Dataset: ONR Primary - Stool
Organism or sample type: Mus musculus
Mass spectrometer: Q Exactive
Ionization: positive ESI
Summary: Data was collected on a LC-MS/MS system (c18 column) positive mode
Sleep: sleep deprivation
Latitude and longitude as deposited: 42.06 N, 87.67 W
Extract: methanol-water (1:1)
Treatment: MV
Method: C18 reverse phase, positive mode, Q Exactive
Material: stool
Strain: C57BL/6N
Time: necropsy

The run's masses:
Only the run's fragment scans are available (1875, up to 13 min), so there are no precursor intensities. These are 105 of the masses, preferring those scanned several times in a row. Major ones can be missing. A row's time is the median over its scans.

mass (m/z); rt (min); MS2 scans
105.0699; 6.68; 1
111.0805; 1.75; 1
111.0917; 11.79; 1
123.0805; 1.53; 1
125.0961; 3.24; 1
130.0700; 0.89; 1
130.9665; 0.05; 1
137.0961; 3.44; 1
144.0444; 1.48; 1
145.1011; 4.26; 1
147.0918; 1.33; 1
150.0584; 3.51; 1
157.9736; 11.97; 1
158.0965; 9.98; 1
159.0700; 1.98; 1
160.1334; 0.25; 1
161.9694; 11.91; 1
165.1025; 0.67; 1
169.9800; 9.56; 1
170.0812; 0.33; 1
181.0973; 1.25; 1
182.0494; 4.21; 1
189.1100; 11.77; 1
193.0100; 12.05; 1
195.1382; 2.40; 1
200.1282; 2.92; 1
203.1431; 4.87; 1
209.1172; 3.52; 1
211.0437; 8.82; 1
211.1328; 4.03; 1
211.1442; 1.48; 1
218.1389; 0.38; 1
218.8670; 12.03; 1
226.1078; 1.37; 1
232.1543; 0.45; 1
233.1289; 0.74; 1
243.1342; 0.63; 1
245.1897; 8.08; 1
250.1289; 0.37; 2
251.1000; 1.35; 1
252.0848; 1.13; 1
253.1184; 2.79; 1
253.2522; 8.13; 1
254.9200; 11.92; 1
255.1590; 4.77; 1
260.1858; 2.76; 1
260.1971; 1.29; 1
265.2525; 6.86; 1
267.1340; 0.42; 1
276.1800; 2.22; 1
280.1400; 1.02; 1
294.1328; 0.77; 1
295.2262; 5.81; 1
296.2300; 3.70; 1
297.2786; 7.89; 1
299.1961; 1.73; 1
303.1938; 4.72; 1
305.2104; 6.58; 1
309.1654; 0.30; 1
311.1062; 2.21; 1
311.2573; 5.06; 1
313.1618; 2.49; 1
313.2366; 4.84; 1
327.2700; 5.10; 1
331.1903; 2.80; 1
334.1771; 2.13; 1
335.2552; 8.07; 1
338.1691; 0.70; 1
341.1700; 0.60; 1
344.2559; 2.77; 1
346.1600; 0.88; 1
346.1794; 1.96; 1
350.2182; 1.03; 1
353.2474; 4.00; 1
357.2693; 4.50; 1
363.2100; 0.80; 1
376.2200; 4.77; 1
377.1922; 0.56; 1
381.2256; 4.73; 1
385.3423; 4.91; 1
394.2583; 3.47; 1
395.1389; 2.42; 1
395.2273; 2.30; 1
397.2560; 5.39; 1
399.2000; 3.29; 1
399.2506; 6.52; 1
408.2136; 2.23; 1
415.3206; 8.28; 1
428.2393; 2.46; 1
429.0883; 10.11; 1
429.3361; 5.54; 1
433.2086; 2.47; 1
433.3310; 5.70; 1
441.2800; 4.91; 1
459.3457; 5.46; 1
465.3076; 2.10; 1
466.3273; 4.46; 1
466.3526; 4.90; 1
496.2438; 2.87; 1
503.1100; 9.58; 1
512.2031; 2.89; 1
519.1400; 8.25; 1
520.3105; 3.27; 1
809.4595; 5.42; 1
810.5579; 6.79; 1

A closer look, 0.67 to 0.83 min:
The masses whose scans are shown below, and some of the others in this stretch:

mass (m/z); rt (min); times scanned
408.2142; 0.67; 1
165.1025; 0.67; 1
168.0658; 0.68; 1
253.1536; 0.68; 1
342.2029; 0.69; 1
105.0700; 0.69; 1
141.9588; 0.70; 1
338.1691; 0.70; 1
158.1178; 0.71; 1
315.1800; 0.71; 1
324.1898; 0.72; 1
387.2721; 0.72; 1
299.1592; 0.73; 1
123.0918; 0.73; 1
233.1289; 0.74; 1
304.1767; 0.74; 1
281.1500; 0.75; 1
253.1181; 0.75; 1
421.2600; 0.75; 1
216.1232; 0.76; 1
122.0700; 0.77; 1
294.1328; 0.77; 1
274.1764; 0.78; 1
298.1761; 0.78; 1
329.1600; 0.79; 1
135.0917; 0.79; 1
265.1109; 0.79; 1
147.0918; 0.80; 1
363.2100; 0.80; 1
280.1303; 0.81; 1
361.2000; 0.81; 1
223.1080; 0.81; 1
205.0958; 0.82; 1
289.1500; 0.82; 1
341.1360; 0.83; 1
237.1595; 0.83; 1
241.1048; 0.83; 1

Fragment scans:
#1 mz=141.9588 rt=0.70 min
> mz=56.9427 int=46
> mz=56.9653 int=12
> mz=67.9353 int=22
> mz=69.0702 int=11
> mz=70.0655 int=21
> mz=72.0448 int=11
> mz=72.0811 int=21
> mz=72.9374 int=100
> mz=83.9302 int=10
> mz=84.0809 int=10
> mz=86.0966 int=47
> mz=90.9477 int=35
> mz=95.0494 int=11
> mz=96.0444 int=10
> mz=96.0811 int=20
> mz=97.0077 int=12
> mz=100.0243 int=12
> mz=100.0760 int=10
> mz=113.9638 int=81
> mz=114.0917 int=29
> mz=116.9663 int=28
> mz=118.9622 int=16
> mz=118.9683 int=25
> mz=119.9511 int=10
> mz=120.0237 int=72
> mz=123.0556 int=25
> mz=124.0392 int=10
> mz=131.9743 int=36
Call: Reads as iron adduct ion (FeC3H4NO2+). Estimated probability 0.97.

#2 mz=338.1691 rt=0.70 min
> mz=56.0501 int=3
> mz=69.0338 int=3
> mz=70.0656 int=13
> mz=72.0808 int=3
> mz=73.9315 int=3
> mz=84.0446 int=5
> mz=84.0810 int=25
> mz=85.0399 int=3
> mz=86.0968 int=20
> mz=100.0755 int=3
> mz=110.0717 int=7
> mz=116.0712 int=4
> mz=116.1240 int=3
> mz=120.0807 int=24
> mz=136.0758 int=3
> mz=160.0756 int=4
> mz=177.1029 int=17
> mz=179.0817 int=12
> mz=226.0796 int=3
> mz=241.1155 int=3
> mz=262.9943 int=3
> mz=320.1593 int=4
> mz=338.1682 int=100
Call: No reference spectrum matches. No formula scored well. Mass differences fit H2O to 320.1593. Small ions: 136.0758 C8H10NO+, 120.0807 C8H10N+, 116.0712 C5H10NO2+, 100.0755 C5H10NO+, 86.0968 C5H12N+, 85.0399 C3H5N2O+, 84.0810 C5H10N+, 84.0446 C4H6NO+, 72.0808 C4H10N+, 70.0656 C4H8N+, 69.0338 C4H5O+, 56.0501 C3H6N+. Commonly read as 120.0807 (phenylalanine immonium), 86.0968 (leucine or isoleucine immonium), 84.0810 (lysine or pipecolate immonium), though other structures fit.

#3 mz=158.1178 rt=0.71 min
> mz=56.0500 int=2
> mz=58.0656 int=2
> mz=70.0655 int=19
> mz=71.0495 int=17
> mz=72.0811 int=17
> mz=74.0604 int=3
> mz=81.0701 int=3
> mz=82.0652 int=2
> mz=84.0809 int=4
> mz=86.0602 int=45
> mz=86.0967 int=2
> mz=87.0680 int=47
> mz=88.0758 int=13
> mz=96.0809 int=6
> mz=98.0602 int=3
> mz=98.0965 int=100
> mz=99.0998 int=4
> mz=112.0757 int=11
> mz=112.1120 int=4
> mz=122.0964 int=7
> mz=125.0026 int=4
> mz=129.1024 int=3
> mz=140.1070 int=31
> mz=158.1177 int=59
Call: Likely formula C8H15NO2 ([M+H]+, ion C8H16NO2+). Estimated probability 0.76.
Peak assignments: 70.0655: C4H8N+ | 71.0495: C4H7O+ | 72.0811: C4H10N+ | 84.0809: C5H10N+ | 86.0602: C4H8NO+ | 88.0758: C4H10NO+ | 96.0809: C6H10N+ | 98.0965: C6H12N+ | 112.0757: C6H10NO+ | 112.1120: C7H14N+ | 122.0964: C8H12N+ | 140.1070: C8H14NO+ | 158.1177: C8H16NO2+ (precursor)

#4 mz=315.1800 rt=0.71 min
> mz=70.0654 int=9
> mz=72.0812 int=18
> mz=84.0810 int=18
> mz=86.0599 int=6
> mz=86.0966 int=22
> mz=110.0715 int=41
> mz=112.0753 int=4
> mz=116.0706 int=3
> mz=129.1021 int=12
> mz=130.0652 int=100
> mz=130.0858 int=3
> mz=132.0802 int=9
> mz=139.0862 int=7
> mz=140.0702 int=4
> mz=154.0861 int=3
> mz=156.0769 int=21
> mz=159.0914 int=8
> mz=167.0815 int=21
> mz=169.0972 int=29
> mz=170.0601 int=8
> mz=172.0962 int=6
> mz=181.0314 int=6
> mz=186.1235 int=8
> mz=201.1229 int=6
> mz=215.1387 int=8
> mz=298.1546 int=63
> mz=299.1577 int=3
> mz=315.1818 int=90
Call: Likely formula C17H22N4O2 ([M+H]+, ion C17H23N4O2+). Estimated probability 0.75.
Peak assignments: 70.0654: C4H8N+ | 72.0812: C4H10N+ | 84.0810: C5H10N+ | 86.0599: C4H8NO+ | 86.0966: C5H12N+ | 110.0715: C5H8N3+ | 129.1021: C6H13N2O+ | 130.0652: C9H8N+ | 132.0802: C9H10N+ | 139.0862: C7H11N2O+ | 156.0769: C6H10N3O2+ | 159.0914: C10H11N2+ | 167.0815: C8H11N2O2+ | 169.0972: C8H13N2O2+ | 170.0601: C11H8NO+ | 186.1235: C8H16N3O2+ | 298.1546: C17H20N3O2+ | 315.1818: C17H23N4O2+ (precursor)

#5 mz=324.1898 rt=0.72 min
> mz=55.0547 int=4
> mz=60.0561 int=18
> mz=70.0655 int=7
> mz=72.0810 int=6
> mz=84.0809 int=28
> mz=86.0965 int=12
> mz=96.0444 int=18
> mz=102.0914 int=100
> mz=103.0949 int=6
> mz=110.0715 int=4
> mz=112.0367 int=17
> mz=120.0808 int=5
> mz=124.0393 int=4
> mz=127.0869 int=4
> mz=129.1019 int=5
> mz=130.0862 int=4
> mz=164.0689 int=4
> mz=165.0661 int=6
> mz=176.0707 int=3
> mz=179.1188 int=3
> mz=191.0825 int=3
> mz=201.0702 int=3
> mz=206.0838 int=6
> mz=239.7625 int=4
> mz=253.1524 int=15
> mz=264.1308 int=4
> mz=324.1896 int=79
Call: Likely formula C14H27N3O4 ([M+Na]+, ion C14H27N3NaO4+). Estimated probability 0.71.
Peak assignments: 70.0655: C4H8N+ | 72.0810: C4H10N+ | 84.0809: C5H10N+ | 86.0965: C5H12N+ | 96.0444: C5H6NO+ | 102.0914: C5H12NO+ | 110.0715: C5H8N3+ | 112.0367: C3H7NNaO2+ | 120.0808: C8H10N+ | 129.1019: C6H13N2O+ | 130.0862: C6H12NO2+ | 164.0689: C7H11NNaO2+ | 165.0661: C8H9N2O2+ | 253.1524: C11H22N2NaO3+ | 324.1896: C14H27N3NaO4+ (precursor)

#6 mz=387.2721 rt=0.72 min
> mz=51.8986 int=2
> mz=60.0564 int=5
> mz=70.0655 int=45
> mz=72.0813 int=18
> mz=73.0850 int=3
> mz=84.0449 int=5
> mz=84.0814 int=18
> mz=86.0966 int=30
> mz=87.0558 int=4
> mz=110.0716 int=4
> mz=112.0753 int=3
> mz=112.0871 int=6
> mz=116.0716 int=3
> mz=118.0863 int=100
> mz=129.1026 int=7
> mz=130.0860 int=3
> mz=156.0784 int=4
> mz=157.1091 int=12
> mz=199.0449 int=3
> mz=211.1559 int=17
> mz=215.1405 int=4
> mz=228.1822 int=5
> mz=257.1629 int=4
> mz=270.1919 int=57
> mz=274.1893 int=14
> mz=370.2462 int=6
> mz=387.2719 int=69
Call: Likely formula C17H34N6O4 ([M+H]+, ion C17H35N6O4+). Estimated probability 0.83.
Peak assignments: 70.0655: C4H8N+ | 72.0813: C4H10N+ | 84.0449: C4H6NO+ | 84.0814: C5H10N+ | 86.0966: C5H12N+ | 110.0716: C5H8N3+ | 112.0871: C5H10N3+ | 118.0863: C5H12NO2+ | 129.1026: C6H13N2O+ | 157.1091: C6H13N4O+ | 211.1559: C10H19N4O+ | 228.1822: C10H22N5O+ | 270.1919: C12H24N5O2+ | 370.2462: C17H32N5O4+ | 387.2719: C17H35N6O4+ (precursor)

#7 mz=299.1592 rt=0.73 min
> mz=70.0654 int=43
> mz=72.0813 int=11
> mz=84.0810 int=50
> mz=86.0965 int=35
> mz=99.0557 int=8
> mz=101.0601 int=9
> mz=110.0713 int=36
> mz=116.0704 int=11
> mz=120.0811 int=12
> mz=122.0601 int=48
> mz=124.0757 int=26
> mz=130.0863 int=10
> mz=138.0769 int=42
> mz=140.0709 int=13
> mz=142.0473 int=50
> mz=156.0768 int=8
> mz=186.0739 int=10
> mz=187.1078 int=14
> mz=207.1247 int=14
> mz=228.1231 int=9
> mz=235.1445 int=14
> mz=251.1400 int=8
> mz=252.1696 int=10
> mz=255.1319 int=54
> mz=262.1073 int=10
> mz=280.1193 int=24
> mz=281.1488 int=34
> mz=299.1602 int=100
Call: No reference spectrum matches. No formula scored well. Mass differences fit H2O to 281.1488, CH2O2 + H2O to 235.1445. Small ions: 140.0709 C7H10NO2+, 130.0863 C6H12NO2+, 124.0757 C7H10NO+, 122.0601 C7H8NO+, 120.0811 C8H10N+, 116.0704 C5H10NO2+, 110.0713 C5H8N3+, 101.0601 C5H9O2+, 99.0557 C4H7N2O+, 86.0965 C5H12N+, 84.0810 C5H10N+, 72.0813 C4H10N+, 70.0654 C4H8N+. Commonly read as 120.0811 (phenylalanine immonium), 110.0713 (histidine immonium), 86.0965 (leucine or isoleucine immonium), though other structures fit.

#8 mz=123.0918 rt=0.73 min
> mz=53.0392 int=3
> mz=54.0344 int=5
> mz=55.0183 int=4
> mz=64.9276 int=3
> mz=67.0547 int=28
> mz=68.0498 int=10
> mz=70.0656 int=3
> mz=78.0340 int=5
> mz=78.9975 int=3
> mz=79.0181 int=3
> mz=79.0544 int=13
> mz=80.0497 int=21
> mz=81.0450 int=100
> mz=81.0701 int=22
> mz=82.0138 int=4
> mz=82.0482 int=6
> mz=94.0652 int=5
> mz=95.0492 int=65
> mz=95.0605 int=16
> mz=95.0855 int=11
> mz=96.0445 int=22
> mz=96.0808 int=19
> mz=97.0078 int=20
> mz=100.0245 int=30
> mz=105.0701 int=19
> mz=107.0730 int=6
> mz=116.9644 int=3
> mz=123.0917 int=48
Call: Best ion formula, uncertain: C7H11N2+. Estimated probability 0.54.
Peak assignments: 54.0344: C3H4N+ | 67.0547: C5H7+ | 68.0498: C4H6N+ | 78.0340: C5H4N+ | 79.0544: C6H7+ | 80.0497: C5H6N+ | 81.0450: C4H5N2+ | 81.0701: C6H9+ | 94.0652: C6H8N+ | 95.0605: C5H7N2+ | 96.0808: C6H10N+ | 123.0917: C7H11N2+ (precursor)

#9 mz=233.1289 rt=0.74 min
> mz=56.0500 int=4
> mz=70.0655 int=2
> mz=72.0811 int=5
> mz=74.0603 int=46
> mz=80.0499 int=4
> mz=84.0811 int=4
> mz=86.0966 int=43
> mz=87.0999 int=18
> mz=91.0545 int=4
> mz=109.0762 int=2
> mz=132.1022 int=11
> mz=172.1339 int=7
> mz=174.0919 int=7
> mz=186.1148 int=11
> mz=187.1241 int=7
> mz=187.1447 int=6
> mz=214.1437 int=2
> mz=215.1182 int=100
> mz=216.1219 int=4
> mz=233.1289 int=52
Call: Best ion formula, uncertain: C13H17N2O2+. A better scan would help confirm this. Estimated probability 0.74.
Peak assignments: 56.0500: C3H6N+ | 72.0811: C4H10N+ | 74.0603: C3H8NO+ | 84.0811: C5H10N+ | 86.0966: C5H12N+ | 91.0545: C7H7+ | 174.0919: C11H12NO+ | 186.1148: C12H14N2+• | 215.1182: C13H15N2O+ | 233.1289: C13H17N2O2+ (precursor)

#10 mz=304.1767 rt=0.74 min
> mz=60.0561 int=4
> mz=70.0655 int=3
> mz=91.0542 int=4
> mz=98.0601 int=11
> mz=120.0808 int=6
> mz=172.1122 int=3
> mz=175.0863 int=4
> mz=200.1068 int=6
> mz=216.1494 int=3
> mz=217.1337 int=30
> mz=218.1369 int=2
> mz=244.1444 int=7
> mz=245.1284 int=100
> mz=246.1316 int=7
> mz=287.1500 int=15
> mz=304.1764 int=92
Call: Composition C15H22N5O2+; not identified further. Estimated probability 1.00.
Peak assignments: 98.0601: C5H8NO+ | 120.0808: C8H10N+ | 200.1068: C13H14NO+ | 217.1337: C13H17N2O+ | 244.1444: C14H18N3O+ | 245.1284: C14H17N2O2+ | 287.1500: C15H19N4O2+ | 304.1764: C15H22N5O2+ (precursor)

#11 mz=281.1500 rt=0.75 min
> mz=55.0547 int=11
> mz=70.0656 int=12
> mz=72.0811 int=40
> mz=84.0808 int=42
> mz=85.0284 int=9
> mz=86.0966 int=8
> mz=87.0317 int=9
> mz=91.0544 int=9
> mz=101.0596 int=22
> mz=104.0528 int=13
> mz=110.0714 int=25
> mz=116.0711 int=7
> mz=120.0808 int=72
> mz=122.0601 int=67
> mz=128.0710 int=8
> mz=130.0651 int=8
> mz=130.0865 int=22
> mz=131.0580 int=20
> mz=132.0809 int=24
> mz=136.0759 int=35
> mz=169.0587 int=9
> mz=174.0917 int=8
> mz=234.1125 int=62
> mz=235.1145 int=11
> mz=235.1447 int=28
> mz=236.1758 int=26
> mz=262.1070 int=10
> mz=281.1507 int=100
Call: Best ion formula, uncertain: C14H21N2O4+. A better scan would help confirm this. Estimated probability 0.81.
Peak assignments: 55.0547: C4H7+ | 70.0656: C4H8N+ | 72.0811: C4H10N+ | 84.0808: C5H10N+ | 85.0284: C4H5O2+ | 86.0966: C5H12N+ | 91.0544: C7H7+ | 101.0596: C5H9O2+ | 116.0711: C5H10NO2+ | 120.0808: C8H10N+ | 122.0601: C7H8NO+ | 128.0710: C6H10NO2+ | 130.0651: C9H8N+ | 130.0865: C6H12NO2+ | 132.0809: C9H10N+ | 136.0759: C8H10NO+ | 174.0917: C11H12NO+ | 234.1125: C13H16NO3+ | 235.1447: C13H19N2O2+ | 281.1507: C14H21N2O4+ (precursor)
Candidates, with the chance of each: Val-Tyr, CC(C)C(N)C(=O)NC(Cc1ccc(O)cc1)C(=O)O as [M+H]+ (0.18) | NCCCC(NC(Cc1ccccc1)C(=O)O)C(=O)O as [M+H]+ (0.07) | CCCNCC(=O)NC(Cc1ccc(O)cc1)C(=O)O as [M+H]+ (0.06) | Tyrosyl-Valine, CC(C)C(NC(=O)C(N)Cc1ccc(O)cc1)C(=O)O as [M+H]+ (0.04) | C[N+](C)(C)CC(=O)NC(Cc1ccc(O)cc1)C(=O)O as [M]+ (0.03) | not listed (0.62)

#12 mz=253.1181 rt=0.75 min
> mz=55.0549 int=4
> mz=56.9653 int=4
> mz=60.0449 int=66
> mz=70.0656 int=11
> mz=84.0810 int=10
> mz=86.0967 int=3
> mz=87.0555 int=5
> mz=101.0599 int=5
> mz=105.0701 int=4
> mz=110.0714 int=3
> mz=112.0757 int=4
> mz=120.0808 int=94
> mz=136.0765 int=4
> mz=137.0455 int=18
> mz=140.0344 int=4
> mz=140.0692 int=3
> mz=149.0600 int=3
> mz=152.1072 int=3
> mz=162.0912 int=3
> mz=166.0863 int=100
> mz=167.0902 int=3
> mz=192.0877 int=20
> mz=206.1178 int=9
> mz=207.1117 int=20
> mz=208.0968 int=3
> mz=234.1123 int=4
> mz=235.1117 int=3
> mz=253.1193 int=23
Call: Level 3: C12H16N2O4 | [M+H]+ | Ser-phe or isomer | c1ccccc1CC(NC(=O)C(N)CO)C(=O)O.
Peak assignments: 60.0449: C2H6NO+ | 70.0656: C4H8N+ | 84.0810: C5H10N+ | 86.0967: C5H12N+ | 87.0555: C3H7N2O+ | 105.0701: C8H9+ | 120.0808: C8H10N+ | 136.0765: C8H10NO+ | 149.0600: C9H9O2+ | 162.0912: C10H12NO+ | 166.0863: C9H12NO2+ | 253.1193: C12H17N2O4+ (precursor)

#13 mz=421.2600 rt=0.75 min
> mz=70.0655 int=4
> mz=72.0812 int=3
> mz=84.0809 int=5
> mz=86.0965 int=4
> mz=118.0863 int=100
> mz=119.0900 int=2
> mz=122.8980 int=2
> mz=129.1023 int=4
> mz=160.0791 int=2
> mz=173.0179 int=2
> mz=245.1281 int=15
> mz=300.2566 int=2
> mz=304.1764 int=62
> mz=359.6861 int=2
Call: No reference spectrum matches. No formula scored well. Small ions: 118.0863 C5H12NO2+, 84.0809 C5H10N+.

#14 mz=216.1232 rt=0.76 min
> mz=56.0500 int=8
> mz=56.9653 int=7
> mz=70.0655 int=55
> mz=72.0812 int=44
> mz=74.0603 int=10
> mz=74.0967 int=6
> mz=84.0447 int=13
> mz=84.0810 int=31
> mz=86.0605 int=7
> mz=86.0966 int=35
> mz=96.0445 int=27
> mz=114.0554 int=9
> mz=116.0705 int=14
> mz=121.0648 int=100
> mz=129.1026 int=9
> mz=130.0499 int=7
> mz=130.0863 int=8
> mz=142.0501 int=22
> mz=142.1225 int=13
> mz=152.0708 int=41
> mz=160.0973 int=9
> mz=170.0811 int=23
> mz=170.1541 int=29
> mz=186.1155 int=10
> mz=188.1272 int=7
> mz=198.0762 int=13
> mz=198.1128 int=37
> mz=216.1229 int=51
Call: Likely formula C10H17NO4 ([M+H]+, ion C10H18NO4+). Estimated probability 0.87.
Peak assignments: 56.0500: C3H6N+ | 70.0655: C4H8N+ | 72.0812: C4H10N+ | 74.0603: C3H8NO+ | 74.0967: C4H12N+ | 84.0447: C4H6NO+ | 84.0810: C5H10N+ | 86.0605: C4H8NO+ | 86.0966: C5H12N+ | 96.0445: C5H6NO+ | 114.0554: C5H8NO2+ | 116.0705: C5H10NO2+ | 121.0648: C8H9O+ | 130.0499: C5H8NO3+ | 130.0863: C6H12NO2+ | 142.0501: C6H8NO3+ | 142.1225: C8H16NO+ | 152.0708: C8H10NO2+ | 160.0973: C7H14NO3+ | 170.0811: C8H12NO3+ | 188.1272: C9H18NO3+ | 198.1128: C10H16NO3+ | 216.1229: C10H18NO4+ (precursor)

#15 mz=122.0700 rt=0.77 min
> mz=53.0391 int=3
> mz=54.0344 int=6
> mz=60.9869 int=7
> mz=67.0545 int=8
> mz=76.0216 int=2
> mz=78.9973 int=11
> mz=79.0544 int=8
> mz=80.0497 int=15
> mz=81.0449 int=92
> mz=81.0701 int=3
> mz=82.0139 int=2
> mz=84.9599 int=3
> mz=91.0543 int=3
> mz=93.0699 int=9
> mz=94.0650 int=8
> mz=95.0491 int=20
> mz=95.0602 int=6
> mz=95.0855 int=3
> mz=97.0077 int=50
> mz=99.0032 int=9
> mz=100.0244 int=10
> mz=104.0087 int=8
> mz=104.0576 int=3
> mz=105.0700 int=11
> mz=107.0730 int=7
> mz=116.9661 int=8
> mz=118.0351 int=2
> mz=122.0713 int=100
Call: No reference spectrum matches. No formula scored well. Small ions: 95.0602 C5H7N2+, 94.0650 C6H8N+, 81.0449 C4H5N2+, 80.0497 C5H6N+, 79.0544 C6H7+, 67.0545 C5H7+, 54.0344 C3H4N+.

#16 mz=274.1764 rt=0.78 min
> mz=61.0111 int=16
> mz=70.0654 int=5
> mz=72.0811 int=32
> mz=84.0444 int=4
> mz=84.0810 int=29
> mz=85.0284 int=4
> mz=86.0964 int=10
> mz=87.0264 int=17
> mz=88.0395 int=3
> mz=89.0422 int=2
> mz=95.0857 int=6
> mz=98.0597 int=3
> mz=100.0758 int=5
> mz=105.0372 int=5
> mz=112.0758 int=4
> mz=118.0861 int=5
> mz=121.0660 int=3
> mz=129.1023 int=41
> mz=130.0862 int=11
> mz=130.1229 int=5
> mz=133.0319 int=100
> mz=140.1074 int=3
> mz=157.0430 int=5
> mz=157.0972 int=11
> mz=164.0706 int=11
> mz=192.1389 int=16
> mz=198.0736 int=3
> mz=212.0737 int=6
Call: Best ion formula, uncertain: C12H24N3O4+. A better scan would help confirm this.

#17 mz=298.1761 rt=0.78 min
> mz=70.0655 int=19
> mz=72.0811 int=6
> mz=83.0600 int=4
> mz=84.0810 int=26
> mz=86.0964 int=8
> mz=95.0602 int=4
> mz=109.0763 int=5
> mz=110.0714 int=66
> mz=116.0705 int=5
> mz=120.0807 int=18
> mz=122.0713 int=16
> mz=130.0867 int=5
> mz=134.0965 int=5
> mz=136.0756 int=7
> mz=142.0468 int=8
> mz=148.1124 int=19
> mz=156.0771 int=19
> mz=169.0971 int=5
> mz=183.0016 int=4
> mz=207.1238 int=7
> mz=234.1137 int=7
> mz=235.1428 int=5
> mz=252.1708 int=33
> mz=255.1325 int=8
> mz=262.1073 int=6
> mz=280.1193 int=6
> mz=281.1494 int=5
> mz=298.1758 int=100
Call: Likely formula C14H23N3O4 ([M+H]+, ion C14H24N3O4+). A better scan would help confirm this. Estimated probability 0.74.
Peak assignments: 70.0655: C4H8N+ | 72.0811: C4H10N+ | 83.0600: C4H7N2+ | 84.0810: C5H10N+ | 86.0964: C5H12N+ | 95.0602: C5H7N2+ | 109.0763: C6H9N2+ | 110.0714: C5H8N3+ | 116.0705: C5H10NO2+ | 120.0807: C8H10N+ | 122.0713: C6H8N3+ | 130.0867: C6H12NO2+ | 134.0965: C9H12N+ | 136.0756: C8H10NO+ | 148.1124: C10H14N+ | 156.0771: C6H10N3O2+ | 169.0971: C8H13N2O2+ | 252.1708: C13H22N3O2+ | 281.1494: C14H21N2O4+ | 298.1758: C14H24N3O4+ (precursor)

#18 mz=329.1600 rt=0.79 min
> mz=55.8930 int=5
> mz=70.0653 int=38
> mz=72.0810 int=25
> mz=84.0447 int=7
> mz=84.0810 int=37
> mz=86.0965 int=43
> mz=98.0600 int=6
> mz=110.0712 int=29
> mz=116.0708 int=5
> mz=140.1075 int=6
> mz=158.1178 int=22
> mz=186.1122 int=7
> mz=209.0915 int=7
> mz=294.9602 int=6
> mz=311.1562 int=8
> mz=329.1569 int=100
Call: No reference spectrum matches. Ranked ion formulas (unconfirmed): C17H21N4O3+, score 0.57. If right, neutral C17H20N4O3, [M+H]+. Under C17H21N4O3+: fragments: 209.0915 C10H13N2O3+, 186.1122 C9H16NO3+, 158.1178 C8H16NO2+, 140.1075 C8H14NO+, 116.0708 C5H10NO2+, 110.0712 C5H8N3+, 98.0600 C5H8NO+, 86.0965 C5H12N+, 84.0810 C5H10N+, 84.0447 C4H6NO+, 72.0810 C4H10N+, 70.0653 C4H8N+.

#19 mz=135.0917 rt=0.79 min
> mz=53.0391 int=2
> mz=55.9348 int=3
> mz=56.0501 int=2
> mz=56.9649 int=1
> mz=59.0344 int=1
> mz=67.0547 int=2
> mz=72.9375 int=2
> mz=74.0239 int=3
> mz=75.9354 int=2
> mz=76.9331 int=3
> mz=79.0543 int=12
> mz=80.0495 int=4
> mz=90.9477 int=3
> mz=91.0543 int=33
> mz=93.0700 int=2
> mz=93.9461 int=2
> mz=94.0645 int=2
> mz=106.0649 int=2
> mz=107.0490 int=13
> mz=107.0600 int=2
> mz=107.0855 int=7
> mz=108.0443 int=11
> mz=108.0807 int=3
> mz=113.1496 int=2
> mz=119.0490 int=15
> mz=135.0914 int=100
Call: Composition C8H11N2+; not identified further. Estimated probability 0.94.
Peak assignments: 53.0391: C4H5+ | 56.0501: C3H6N+ | 67.0547: C5H7+ | 79.0543: C6H7+ | 80.0495: C5H6N+ | 91.0543: C7H7+ | 93.0700: C7H9+ | 94.0645: C6H8N+ | 106.0649: C7H8N+ | 107.0600: C6H7N2+ | 108.0807: C7H10N+ | 135.0914: C8H11N2+ (precursor)

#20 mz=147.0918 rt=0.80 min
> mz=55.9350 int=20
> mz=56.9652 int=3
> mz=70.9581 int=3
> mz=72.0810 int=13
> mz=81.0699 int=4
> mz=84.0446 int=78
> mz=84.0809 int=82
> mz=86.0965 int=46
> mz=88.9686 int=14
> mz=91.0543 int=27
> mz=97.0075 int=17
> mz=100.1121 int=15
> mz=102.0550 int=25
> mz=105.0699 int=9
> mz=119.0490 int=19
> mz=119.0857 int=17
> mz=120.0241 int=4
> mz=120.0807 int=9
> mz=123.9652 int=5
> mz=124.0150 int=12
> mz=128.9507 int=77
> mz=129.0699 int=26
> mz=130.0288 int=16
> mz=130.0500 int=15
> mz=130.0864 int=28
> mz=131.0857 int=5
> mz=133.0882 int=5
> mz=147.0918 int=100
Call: Best ion formula, uncertain: C9H11N2+. This ion alone may not settle the call. Some main peaks are unassigned, so the spectrum may be mixed.

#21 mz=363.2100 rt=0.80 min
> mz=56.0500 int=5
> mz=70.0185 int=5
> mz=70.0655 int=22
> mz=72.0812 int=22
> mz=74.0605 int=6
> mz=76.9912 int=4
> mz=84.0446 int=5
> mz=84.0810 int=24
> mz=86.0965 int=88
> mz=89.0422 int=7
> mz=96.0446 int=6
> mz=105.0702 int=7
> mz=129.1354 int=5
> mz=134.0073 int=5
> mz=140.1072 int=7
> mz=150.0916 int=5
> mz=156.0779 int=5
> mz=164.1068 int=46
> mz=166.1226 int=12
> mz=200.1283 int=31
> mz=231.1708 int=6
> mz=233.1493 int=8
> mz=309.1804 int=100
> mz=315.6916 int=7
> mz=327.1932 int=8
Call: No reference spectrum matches. No formula scored well. Small ions: 166.1226 C10H16NO+, 150.0916 C9H12NO+, 140.1072 C8H14NO+, 105.0702 C8H9+, 96.0446 C5H6NO+, 86.0965 C5H12N+, 84.0810 C5H10N+, 74.0605 C3H8NO+, 72.0812 C4H10N+, 70.0655 C4H8N+, 56.0500 C3H6N+. Commonly read as 86.0965 (leucine or isoleucine immonium), 84.0810 (lysine or pipecolate immonium), 70.0655 (proline immonium), though other structures fit.

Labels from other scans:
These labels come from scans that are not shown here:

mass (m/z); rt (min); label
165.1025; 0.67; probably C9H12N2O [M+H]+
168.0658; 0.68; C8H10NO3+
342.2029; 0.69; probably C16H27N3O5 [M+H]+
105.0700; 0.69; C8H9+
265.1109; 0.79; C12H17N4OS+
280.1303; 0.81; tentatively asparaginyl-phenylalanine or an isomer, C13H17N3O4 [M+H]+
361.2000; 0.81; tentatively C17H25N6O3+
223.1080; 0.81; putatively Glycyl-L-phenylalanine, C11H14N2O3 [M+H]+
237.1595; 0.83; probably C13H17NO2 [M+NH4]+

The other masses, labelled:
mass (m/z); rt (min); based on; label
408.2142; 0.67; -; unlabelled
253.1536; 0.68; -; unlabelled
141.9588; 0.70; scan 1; probably an iron adduct ion
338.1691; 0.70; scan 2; unlabelled
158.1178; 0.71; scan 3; probably C8H15NO2 [M+H]+
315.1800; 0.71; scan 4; probably C17H22N4O2 [M+H]+
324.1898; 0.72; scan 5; probably C14H27N3O4 [M+Na]+
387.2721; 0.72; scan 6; probably C17H34N6O4 [M+H]+
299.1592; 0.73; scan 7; unlabelled
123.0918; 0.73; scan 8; tentatively C7H11N2+
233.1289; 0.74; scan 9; tentatively C13H17N2O2+
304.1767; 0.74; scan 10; C15H22N5O2+
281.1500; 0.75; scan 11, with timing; probably [M+H-NH3]+ of the molecule that gives 298.1761 (C14H23N3O4)
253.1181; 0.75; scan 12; tentatively Ser-phe or an isomer, C12H16N2O4 [M+H]+
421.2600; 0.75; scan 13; unlabelled
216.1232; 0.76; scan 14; probably C10H17NO4 [M+H]+
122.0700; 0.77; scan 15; unlabelled
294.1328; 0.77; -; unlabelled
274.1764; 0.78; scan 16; tentatively C12H24N3O4+
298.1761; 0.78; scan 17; probably C14H23N3O4 [M+H]+
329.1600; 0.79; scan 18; unlabelled
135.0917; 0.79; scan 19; C8H11N2+
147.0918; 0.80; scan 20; tentatively C9H11N2+ (the spectrum may be mixed)
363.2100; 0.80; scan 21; unlabelled
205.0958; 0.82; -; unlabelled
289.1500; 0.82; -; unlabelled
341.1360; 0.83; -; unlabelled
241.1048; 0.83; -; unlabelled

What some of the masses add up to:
- At 0.78 min, 2 masses probably come from one molecule, C14H23N3O4: 298.1761 [M+H]+ and 281.1500 [M+H-NH3]+.